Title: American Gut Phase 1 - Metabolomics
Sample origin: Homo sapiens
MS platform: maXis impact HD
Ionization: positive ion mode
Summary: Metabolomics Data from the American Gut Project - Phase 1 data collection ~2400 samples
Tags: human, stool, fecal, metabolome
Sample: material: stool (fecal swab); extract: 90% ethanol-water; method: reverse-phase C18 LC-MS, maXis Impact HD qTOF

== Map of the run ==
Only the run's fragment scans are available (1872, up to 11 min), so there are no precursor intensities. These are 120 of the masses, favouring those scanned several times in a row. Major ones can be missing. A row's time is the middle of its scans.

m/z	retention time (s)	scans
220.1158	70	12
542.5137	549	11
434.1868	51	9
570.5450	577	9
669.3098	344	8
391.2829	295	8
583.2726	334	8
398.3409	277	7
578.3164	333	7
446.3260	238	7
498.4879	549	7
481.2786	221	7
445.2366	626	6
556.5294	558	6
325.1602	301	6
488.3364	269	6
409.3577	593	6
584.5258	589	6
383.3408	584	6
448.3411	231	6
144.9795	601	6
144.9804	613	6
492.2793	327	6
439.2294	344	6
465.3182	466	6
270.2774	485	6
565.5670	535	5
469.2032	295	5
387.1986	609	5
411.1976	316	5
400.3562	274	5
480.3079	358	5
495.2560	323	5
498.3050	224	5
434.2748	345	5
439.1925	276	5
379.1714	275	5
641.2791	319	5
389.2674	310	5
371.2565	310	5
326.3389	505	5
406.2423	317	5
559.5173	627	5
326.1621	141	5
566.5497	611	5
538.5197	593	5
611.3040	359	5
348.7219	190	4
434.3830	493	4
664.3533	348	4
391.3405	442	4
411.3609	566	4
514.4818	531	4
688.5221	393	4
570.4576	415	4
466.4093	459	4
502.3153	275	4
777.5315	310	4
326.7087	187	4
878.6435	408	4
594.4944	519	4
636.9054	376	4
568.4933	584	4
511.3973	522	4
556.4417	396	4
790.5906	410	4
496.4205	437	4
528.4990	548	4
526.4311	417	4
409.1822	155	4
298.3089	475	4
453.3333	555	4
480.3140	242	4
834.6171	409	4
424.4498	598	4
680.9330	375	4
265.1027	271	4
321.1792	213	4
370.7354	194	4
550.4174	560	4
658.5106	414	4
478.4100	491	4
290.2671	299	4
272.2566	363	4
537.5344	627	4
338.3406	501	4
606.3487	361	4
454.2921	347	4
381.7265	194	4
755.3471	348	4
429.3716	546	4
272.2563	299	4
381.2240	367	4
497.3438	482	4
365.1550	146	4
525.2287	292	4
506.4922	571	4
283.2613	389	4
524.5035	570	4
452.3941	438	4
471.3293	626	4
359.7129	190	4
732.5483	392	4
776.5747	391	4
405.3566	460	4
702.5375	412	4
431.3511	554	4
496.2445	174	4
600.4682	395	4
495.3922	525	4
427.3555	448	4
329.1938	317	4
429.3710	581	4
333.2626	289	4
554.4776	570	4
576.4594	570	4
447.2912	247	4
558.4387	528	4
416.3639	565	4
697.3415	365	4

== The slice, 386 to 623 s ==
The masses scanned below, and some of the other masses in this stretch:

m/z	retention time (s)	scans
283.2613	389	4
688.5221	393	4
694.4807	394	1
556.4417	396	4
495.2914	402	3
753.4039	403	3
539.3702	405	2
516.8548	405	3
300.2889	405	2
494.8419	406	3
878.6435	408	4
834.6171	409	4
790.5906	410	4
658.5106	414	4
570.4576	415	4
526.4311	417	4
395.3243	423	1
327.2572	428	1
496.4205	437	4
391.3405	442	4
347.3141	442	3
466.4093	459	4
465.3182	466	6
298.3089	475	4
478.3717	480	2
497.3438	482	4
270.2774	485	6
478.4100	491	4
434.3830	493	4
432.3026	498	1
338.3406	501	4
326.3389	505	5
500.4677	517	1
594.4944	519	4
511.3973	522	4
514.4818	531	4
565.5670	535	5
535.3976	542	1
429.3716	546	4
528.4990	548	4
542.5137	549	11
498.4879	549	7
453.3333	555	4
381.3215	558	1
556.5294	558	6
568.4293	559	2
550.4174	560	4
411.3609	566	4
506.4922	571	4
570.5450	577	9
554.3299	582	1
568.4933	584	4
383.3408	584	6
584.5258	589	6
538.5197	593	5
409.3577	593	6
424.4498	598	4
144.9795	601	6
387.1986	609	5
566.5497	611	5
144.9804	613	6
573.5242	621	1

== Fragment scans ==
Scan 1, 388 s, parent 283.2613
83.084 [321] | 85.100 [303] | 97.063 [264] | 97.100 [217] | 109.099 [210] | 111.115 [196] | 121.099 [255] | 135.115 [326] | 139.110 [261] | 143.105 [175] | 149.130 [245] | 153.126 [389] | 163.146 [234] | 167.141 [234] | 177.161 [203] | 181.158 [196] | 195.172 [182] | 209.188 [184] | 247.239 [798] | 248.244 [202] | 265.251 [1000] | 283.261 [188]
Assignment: The ion is C18H35O2+. A better scan would help confirm this. Some main peaks are unassigned, so the spectrum may be mixed.

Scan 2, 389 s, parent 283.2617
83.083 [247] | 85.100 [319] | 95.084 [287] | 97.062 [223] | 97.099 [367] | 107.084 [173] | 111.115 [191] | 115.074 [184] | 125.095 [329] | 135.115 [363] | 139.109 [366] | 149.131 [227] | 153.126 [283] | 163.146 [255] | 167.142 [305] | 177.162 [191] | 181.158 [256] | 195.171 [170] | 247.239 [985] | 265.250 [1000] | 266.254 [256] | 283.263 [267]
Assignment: The ion is C18H35O2+. A better scan would help confirm this. Some main peaks are unassigned, so the spectrum may be mixed.

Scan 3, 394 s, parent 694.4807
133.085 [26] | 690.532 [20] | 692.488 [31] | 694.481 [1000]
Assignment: Best ion formula, uncertain: C36H69O12+. What was isolated is the M+1 isotope of that ion.

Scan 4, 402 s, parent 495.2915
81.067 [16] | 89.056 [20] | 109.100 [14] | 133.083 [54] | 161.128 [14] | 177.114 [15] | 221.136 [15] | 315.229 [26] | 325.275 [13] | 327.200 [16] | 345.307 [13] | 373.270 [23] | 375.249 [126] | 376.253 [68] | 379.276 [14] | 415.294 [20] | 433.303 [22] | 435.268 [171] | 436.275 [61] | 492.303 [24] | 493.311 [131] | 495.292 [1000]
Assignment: Best ion formula, uncertain: C27H43O8+. A better scan would help confirm this.

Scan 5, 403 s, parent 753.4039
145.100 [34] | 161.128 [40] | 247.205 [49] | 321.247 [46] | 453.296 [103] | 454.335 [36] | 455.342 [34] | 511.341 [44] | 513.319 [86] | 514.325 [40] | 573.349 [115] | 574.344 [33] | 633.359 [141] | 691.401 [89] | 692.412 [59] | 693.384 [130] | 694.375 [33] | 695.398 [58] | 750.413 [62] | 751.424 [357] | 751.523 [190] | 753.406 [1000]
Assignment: Neutral losses: C2H4O2 to 693.384.

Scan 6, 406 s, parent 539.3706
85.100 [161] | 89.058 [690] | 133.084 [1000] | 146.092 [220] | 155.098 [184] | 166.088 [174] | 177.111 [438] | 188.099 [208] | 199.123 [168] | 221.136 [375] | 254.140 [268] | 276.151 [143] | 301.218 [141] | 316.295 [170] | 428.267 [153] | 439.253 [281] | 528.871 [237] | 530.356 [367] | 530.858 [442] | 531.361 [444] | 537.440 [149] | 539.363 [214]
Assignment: By mass alone: 146.092 C5H12N3O2+, 85.100 C6H13+.

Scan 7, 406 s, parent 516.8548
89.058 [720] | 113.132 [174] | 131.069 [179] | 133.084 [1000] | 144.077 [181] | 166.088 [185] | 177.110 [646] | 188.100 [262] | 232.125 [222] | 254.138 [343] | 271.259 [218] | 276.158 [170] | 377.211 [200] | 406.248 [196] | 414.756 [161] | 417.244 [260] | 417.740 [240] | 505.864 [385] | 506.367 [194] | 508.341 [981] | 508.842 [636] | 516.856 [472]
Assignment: By mass alone: 113.132 C8H17+.

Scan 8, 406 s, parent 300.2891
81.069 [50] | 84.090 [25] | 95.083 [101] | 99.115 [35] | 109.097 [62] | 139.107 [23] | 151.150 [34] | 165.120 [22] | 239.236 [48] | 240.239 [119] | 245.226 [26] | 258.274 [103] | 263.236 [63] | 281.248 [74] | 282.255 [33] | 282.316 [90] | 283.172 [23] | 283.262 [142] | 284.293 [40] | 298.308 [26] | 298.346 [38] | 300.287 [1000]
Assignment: The ion is C18H38NO2+.

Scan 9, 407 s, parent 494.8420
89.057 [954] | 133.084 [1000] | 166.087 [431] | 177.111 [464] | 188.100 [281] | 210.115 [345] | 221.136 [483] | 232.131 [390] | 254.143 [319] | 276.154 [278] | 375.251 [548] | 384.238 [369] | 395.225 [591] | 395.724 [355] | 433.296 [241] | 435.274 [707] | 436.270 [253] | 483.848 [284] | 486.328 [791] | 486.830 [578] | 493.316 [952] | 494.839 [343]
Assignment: Unknown.

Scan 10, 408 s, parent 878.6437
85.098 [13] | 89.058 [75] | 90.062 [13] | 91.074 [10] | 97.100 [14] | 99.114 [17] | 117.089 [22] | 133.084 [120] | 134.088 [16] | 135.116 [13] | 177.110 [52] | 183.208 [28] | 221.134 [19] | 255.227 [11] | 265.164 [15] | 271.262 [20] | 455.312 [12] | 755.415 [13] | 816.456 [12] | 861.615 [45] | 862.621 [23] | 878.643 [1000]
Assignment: Best ion formula, uncertain: C43H92NO16+. A better scan would help confirm this.

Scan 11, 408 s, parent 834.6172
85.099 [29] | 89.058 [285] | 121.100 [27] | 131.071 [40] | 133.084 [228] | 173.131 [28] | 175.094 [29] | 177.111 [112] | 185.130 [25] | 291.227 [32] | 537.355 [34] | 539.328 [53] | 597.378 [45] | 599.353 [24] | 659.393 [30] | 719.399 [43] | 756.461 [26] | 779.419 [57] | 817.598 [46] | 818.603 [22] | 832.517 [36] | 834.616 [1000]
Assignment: Best ion formula, uncertain: C41H88NO15+. A better scan would help confirm this.

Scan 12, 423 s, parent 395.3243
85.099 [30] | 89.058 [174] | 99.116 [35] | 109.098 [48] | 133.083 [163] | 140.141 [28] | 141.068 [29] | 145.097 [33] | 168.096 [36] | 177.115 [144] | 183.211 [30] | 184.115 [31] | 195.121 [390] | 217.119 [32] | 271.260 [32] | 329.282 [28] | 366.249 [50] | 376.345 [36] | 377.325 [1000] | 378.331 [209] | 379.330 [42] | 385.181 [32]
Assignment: Best ion formula, uncertain: C23H43N2O3+. A better scan would help confirm this. Some main peaks are unassigned, so the spectrum may be mixed.

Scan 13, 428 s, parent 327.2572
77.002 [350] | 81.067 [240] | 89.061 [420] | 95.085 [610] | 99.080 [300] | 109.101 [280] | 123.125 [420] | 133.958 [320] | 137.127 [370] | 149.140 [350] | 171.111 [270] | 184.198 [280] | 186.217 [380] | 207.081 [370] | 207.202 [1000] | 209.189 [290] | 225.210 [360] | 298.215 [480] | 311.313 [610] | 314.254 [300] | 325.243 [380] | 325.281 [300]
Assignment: By mass alone: 109.101 C8H13+, 95.085 C7H11+.

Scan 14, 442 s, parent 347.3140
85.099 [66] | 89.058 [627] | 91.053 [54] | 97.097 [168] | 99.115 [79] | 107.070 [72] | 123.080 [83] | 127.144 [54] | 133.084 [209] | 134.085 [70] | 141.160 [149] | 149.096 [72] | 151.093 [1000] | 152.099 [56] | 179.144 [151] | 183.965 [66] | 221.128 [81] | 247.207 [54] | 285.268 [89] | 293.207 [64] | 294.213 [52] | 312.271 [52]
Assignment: The ion is C20H43O4+. A better scan would help confirm this. Some main peaks are unassigned, so the spectrum may be mixed.

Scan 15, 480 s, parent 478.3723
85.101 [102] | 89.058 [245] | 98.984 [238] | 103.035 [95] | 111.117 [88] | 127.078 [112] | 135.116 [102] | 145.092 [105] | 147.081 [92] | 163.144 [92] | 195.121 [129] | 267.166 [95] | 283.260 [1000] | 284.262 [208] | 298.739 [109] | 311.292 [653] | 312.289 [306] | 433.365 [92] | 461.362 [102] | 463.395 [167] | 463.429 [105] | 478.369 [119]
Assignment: Best ion formula, uncertain: C25H52NO7+. Another ion of the same compound would help confirm this.

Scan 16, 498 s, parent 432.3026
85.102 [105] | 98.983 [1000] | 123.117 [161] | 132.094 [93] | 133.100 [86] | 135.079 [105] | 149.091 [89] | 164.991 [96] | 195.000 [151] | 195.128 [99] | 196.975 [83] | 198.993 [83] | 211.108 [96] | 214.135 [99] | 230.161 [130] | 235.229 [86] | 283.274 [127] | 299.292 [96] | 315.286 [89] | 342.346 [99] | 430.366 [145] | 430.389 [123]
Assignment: By mass alone: 123.117 C9H15+, 85.102 C6H13+.

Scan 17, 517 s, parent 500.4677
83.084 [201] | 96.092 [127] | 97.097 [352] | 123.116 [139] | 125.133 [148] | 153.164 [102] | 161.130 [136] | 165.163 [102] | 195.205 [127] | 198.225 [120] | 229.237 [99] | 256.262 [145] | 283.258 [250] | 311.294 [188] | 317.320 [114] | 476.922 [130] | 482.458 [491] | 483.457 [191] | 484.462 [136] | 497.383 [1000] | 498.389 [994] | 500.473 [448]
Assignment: Best ion formula, uncertain: C30H62NO4+. Some main peaks are unassigned, so the spectrum may be mixed.

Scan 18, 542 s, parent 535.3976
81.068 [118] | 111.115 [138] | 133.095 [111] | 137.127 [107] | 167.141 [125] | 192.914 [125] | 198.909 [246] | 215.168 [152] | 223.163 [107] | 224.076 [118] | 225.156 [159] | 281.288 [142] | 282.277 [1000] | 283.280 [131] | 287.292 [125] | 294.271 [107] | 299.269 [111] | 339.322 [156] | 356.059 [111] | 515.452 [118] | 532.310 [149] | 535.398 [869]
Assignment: Unassigned.

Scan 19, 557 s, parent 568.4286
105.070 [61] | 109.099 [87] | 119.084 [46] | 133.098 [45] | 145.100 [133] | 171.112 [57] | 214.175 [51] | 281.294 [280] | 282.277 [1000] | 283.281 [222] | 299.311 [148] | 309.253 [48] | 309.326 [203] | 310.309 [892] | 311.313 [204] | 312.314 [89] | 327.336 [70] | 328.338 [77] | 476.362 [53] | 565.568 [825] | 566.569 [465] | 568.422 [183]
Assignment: By mass alone: 145.100 C11H13+, 105.070 C8H9+.

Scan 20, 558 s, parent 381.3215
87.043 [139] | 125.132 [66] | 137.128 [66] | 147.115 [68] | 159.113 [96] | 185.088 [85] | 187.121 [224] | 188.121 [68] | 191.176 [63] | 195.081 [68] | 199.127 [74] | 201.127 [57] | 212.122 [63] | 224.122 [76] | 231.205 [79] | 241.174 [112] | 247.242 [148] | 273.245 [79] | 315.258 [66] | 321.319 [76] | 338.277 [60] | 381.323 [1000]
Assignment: By mass alone: 125.132 C9H17+.

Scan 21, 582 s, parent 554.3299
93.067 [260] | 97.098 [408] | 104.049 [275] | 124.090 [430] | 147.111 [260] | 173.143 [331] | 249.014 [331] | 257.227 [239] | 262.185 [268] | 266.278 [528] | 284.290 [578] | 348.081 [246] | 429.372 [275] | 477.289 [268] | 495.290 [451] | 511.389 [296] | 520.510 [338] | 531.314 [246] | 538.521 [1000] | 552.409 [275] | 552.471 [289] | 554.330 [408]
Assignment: By mass alone: 104.049 C7H6N+.

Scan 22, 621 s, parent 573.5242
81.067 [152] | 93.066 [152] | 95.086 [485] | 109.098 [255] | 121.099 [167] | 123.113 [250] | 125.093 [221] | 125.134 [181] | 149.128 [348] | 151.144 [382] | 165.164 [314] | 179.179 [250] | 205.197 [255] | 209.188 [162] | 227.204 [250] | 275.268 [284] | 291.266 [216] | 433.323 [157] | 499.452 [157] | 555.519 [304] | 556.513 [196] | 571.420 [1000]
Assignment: By mass alone: 165.164 C12H21+, 95.086 C7H11+.

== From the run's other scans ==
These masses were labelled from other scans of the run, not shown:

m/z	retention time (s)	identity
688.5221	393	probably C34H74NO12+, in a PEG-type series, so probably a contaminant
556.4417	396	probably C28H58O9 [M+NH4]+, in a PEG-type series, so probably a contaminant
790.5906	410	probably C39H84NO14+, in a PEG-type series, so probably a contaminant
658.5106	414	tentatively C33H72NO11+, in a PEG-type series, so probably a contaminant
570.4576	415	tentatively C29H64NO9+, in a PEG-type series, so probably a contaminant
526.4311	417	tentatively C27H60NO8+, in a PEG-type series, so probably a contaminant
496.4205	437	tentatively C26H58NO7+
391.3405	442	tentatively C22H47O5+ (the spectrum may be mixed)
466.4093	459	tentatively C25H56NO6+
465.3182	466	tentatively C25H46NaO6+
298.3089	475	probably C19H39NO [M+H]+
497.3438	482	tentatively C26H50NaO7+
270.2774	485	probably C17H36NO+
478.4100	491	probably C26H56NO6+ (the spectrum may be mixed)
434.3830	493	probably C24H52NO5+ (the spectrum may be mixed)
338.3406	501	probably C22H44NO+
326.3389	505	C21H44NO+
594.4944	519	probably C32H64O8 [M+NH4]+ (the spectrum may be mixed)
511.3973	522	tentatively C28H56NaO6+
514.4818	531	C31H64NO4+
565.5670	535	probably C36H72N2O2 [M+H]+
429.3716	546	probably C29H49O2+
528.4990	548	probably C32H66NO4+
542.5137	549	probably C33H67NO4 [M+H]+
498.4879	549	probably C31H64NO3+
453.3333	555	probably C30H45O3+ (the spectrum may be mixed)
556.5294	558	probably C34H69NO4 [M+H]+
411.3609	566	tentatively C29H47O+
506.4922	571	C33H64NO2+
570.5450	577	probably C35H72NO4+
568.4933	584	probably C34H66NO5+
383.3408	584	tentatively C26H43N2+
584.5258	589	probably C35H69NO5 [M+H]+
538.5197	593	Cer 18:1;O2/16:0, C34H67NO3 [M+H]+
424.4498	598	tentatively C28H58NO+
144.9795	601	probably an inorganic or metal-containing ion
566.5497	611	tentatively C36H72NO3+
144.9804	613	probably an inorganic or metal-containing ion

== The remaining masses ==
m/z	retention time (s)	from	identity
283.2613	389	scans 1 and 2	probably C18H35O2+ (the spectrum may be mixed)
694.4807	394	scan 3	perhaps an isotope peak of C36H69O12+
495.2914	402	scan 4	tentatively C27H43O8+
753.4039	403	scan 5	unlabelled
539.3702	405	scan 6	unlabelled
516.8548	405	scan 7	unlabelled
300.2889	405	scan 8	probably C18H38NO2+
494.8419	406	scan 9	unlabelled
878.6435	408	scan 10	tentatively C43H92NO16+, in a PEG-type series, so probably a contaminant
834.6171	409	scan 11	tentatively C41H88NO15+, in a PEG-type series, so probably a contaminant
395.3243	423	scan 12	tentatively C23H43N2O3+ (the spectrum may be mixed)
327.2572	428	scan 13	unlabelled
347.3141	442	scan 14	probably C20H43O4+ (the spectrum may be mixed)
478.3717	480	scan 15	tentatively C25H52NO7+
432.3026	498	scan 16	unlabelled
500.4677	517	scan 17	tentatively C30H62NO4+ (the spectrum may be mixed)
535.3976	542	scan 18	unlabelled
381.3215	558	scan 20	unlabelled
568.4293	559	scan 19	unlabelled
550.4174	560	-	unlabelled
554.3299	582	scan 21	unlabelled
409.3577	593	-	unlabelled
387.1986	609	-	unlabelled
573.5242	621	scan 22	unlabelled